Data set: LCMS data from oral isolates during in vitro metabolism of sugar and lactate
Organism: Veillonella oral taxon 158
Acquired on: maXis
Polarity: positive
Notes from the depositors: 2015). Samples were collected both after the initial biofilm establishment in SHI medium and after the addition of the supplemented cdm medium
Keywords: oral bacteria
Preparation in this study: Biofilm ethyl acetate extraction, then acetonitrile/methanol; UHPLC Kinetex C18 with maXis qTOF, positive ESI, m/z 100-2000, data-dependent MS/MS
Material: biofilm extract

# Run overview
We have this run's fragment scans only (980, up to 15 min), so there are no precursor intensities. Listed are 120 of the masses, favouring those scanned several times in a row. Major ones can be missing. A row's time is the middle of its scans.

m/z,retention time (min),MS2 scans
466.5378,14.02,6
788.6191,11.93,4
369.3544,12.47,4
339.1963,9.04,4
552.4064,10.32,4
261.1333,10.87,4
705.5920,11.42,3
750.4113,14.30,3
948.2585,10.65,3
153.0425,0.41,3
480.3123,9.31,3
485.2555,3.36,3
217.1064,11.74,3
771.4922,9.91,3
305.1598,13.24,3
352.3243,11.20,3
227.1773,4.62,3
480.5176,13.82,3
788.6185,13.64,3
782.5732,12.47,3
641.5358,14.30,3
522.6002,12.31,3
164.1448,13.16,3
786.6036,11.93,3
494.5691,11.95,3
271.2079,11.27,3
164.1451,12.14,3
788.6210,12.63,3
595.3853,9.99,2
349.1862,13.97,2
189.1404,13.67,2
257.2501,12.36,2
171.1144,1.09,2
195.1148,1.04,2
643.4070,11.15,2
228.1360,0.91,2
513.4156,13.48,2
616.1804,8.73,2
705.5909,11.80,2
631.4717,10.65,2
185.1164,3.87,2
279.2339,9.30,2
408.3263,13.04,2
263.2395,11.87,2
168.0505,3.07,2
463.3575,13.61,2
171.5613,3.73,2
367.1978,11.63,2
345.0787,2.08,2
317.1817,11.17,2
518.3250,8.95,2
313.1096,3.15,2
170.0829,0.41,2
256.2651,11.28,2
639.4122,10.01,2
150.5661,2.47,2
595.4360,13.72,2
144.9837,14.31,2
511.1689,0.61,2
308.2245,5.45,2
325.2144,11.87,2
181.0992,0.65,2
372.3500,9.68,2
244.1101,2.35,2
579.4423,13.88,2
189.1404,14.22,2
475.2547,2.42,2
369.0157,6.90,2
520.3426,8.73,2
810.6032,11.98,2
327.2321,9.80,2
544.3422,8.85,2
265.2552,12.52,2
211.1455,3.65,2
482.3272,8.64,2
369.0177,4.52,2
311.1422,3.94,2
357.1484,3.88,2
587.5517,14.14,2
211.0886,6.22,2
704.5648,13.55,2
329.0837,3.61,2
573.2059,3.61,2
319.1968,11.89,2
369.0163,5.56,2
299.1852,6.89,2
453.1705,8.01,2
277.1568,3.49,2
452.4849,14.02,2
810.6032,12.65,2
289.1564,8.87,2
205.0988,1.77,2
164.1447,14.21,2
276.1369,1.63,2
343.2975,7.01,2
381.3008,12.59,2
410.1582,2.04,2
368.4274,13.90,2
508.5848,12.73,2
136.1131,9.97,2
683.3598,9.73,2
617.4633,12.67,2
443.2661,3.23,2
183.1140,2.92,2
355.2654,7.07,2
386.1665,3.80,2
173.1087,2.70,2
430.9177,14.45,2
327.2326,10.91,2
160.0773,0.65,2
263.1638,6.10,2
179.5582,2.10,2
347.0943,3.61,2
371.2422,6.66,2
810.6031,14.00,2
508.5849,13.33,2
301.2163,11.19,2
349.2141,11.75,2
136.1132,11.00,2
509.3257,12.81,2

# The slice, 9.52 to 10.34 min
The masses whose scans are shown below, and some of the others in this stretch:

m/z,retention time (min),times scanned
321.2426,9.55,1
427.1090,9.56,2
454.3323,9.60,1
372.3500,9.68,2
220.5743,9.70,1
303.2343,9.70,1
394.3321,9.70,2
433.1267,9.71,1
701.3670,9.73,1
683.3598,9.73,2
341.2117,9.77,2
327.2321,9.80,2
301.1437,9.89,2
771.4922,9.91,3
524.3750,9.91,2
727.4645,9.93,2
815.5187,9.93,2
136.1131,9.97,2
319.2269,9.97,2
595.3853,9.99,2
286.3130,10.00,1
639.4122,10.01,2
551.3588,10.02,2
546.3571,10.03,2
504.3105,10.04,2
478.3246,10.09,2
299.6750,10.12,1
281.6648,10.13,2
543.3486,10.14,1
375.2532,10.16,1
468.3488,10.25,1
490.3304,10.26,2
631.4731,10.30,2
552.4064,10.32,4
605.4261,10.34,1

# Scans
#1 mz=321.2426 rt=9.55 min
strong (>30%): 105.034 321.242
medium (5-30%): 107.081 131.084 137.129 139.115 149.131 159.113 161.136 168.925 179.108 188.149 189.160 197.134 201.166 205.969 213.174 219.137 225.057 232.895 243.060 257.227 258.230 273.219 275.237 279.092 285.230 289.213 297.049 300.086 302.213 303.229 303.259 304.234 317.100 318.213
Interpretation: Ion C20H33O3+, likely [M+H]+ of C20H32O3; structure open. Some main peaks are unassigned, so the spectrum may be mixed.

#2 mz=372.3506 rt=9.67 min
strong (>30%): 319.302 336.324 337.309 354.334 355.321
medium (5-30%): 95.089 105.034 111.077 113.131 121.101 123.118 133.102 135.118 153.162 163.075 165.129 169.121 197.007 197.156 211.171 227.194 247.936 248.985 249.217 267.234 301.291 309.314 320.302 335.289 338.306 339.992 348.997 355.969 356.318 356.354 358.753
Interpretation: Tentative composition C22H46NO3+.
Peaks: 356.318 = C21H42NO3+ | 355.321 = C22H43O3+ | 354.334 = C22H44NO2+ | 338.306 = C21H40NO2+ | 337.309 = C22H41O2+ | 336.324 = C22H42NO+ | 319.302 = C22H39O+ | 309.314 = C21H41O+ | 301.291 = C22H37+ | 169.121 = C10H17O2+ | 165.129 = C11H17O+ | 153.162 = C11H21+ | 135.118 = C10H15+ | 133.102 = C10H13+ | 123.118 = C9H15+ | 121.101 = C9H13+ | 113.131 = C8H17+

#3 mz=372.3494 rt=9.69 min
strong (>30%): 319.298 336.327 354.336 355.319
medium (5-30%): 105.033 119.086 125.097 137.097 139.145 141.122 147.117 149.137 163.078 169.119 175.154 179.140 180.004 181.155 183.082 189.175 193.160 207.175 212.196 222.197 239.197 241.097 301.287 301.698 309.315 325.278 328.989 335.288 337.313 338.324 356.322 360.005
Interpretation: Ion formula C22H46NO3+; adduct and structure open.
Peaks: 355.319 = C22H43O3+ | 354.336 = C22H44NO2+ | 337.313 = C22H41O2+ | 336.327 = C22H42NO+ | 319.298 = C22H39O+ | 309.315 = C21H41O+ | 301.287 = C22H37+ | 193.160 = C13H21O+ | 147.117 = C11H15+ | 137.097 = C9H13O+ | 125.097 = C8H13O+ | 119.086 = C9H11+

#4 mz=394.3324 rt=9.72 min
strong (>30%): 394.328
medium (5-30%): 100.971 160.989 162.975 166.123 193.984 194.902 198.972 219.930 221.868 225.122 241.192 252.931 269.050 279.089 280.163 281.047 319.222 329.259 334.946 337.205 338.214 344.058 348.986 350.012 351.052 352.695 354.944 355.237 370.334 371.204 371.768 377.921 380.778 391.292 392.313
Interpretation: Ion formula C22H45NNaO3+; adduct and structure open. Another ion of the same compound would help confirm this.

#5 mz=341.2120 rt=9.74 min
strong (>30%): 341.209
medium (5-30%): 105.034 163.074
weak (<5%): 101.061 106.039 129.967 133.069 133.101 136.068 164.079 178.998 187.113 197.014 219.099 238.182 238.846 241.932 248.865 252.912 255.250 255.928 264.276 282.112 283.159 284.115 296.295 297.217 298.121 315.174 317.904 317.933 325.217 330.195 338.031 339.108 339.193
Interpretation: Tentative composition C22H29O3+.
Peaks: 341.209 = C22H29O3+ (precursor) | 219.099 = C13H15O3+ | 163.074 = C10H11O2+ | 105.034 = C7H5O+ | 101.061 = C5H9O2+

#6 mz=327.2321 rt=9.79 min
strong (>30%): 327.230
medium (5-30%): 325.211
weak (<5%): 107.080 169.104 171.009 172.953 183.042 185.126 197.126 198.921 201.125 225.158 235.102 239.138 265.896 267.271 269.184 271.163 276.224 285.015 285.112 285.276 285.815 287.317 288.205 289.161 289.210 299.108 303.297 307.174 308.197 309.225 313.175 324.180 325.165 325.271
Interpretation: Low-mass fragments fit 107.080 C3H11N2O2+. Formula candidates: C17H31N2O4+, score 0.18.

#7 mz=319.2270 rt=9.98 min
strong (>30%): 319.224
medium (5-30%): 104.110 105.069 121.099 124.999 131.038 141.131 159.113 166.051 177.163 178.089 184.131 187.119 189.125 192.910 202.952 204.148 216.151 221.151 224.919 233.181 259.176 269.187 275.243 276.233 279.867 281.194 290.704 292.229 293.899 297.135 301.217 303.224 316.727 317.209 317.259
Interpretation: Tentative composition C20H31O3+. A better scan would help confirm this.

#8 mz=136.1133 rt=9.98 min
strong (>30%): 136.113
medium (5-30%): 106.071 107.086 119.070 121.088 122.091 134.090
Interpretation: Ion formula C9H14N+; adduct and structure open. A better scan would help confirm this.

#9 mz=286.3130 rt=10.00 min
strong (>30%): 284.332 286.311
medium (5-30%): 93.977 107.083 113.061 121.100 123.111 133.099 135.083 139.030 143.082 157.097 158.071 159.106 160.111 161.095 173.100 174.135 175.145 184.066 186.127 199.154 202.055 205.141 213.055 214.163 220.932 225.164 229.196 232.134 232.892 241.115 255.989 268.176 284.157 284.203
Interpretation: Tentative composition C18H40NO+. A better scan would help confirm this. Some main peaks are unassigned, so the spectrum may be mixed.

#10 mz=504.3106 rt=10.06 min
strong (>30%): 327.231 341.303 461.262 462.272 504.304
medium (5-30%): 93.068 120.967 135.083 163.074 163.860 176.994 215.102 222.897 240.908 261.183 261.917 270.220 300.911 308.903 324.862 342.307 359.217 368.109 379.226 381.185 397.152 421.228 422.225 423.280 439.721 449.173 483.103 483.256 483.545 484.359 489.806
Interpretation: A weak lead: LPE 18:0, C23H48NO7P, [M+Na]+. A better scan would help confirm this.
Peaks: 504.304 = C23H48NNaO7P+ (precursor) | 461.262 = C21H43NaO7P+ | 421.228 = C18H39NaO7P+ | 341.303 = C21H41O3+ | 120.967 = C2H2O4P+

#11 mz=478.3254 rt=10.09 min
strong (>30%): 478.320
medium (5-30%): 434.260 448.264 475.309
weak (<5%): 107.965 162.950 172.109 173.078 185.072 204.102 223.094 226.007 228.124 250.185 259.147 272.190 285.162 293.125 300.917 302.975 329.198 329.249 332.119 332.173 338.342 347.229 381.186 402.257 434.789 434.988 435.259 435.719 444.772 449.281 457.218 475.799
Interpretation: Tentative composition C33H40N3+. A better scan would help confirm this.

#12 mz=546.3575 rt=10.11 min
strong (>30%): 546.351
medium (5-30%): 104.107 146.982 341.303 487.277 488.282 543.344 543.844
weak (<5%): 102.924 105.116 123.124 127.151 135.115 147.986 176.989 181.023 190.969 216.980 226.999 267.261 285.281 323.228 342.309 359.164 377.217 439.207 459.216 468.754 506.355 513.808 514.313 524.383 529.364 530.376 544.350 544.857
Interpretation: A weak lead: LPC 18:0, C26H54NO7P, [M+Na]+.
Peaks: 487.277 = C23H45NaO7P+ | 341.303 = C21H41O3+ | 285.281 = C18H37O2+ | 190.969 = C3H5NaO6P+ | 181.023 = C3H11NaO5P+ | 104.107 = C5H14NO+

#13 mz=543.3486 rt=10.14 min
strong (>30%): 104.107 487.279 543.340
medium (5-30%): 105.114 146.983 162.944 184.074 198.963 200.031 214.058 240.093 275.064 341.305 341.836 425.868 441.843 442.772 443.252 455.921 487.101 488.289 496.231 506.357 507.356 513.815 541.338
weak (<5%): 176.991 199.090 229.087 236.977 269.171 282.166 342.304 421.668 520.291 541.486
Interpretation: Losses from the precursor: C4H8 to 487.279. Low-mass fragments fit 105.114 C3H13N4+, 104.107 C5H14NO+. Often a marker: 104.107 (choline); isomers are possible.

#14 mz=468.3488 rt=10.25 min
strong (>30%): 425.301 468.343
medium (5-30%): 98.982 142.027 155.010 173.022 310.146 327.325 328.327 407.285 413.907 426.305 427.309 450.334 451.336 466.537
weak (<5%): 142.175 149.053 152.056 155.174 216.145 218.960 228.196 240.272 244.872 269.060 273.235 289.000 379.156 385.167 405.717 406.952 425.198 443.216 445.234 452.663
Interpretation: A weak lead: LPE O-18:0, C23H50NO6P, [M+H]+. A better scan would help confirm this.
Peaks: 468.343 = C23H51NO6P+ (precursor) | 450.334 = C23H49NO5P+ | 425.301 = C21H46O6P+ | 327.325 = C21H43O2+ | 155.010 = C3H8O5P+ | 98.982 = H4O4P+

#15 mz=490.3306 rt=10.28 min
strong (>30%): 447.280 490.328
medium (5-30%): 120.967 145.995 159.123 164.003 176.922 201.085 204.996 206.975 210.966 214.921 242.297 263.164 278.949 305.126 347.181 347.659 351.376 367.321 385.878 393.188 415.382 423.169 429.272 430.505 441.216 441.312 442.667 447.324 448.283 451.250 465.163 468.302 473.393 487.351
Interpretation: Comes out with scan 14, and the two masses fit one molecule, C23H50NO6P, as [M+H]+ there and [M+Na]+ here. That would make the ion C23H50NNaO6P+.

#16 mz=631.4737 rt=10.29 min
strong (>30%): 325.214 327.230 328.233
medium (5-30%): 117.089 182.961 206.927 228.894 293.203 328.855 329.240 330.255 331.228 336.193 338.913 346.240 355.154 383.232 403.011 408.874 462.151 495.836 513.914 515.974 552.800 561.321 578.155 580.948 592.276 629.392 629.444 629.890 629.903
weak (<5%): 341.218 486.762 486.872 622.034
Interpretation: Tentative composition C40H64NaO4+. A better scan would help confirm this.
Peaks: 331.228 = C21H31O3+ | 117.089 = C6H13O2+

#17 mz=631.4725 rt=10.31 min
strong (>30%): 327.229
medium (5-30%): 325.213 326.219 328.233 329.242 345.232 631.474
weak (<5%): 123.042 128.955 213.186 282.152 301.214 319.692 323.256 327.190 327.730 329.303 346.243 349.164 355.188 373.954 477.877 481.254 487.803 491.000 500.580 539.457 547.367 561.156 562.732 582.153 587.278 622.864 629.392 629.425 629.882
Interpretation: Tentative composition C40H64NaO4+. A better scan would help confirm this.
Peaks: 631.474 = C40H64NaO4+ (precursor) | 329.242 = C20H34NaO2+

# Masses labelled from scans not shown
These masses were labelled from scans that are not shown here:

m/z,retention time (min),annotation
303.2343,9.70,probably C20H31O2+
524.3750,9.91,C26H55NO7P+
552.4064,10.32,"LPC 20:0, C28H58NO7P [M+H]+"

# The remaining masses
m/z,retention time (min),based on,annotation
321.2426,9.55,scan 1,probably C20H32O3 [M+H]+ (the spectrum may be mixed)
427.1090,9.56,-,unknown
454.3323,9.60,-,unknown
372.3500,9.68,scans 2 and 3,tentatively C22H46NO3+
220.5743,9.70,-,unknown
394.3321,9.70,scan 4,probably C22H45NNaO3+
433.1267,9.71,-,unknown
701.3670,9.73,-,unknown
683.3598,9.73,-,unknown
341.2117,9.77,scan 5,tentatively C22H29O3+
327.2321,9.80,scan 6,unknown
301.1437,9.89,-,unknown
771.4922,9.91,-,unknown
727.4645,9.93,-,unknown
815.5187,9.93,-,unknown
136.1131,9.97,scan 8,probably C9H14N+
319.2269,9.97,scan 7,tentatively C20H31O3+
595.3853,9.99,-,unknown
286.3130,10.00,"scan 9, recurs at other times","tentatively C18H40NO+ (the spectrum may be mixed) (perhaps background, or a peak's tail)"
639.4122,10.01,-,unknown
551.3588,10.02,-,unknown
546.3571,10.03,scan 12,"tentatively LPC 18:0, C26H54NO7P [M+Na]+"
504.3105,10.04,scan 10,"tentatively LPE 18:0, C23H48NO7P [M+Na]+"
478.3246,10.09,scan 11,tentatively C33H40N3+
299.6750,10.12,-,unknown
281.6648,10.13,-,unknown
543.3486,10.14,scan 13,unknown
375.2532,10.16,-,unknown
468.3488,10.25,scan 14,"tentatively LPE O-18:0, C23H50NO6P [M+H]+"
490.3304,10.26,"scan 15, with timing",probably [M+Na]+ of the molecule that gives 468.3488 (tentatively LPE O-18:0)
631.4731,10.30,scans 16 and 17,tentatively C40H64NaO4+
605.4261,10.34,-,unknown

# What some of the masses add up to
- At 10.25 min, 2 masses probably come from one molecule, tentatively LPE O-18:0 (C23H50NO6P): 468.3488 [M+H]+ and 490.3304 [M+Na]+.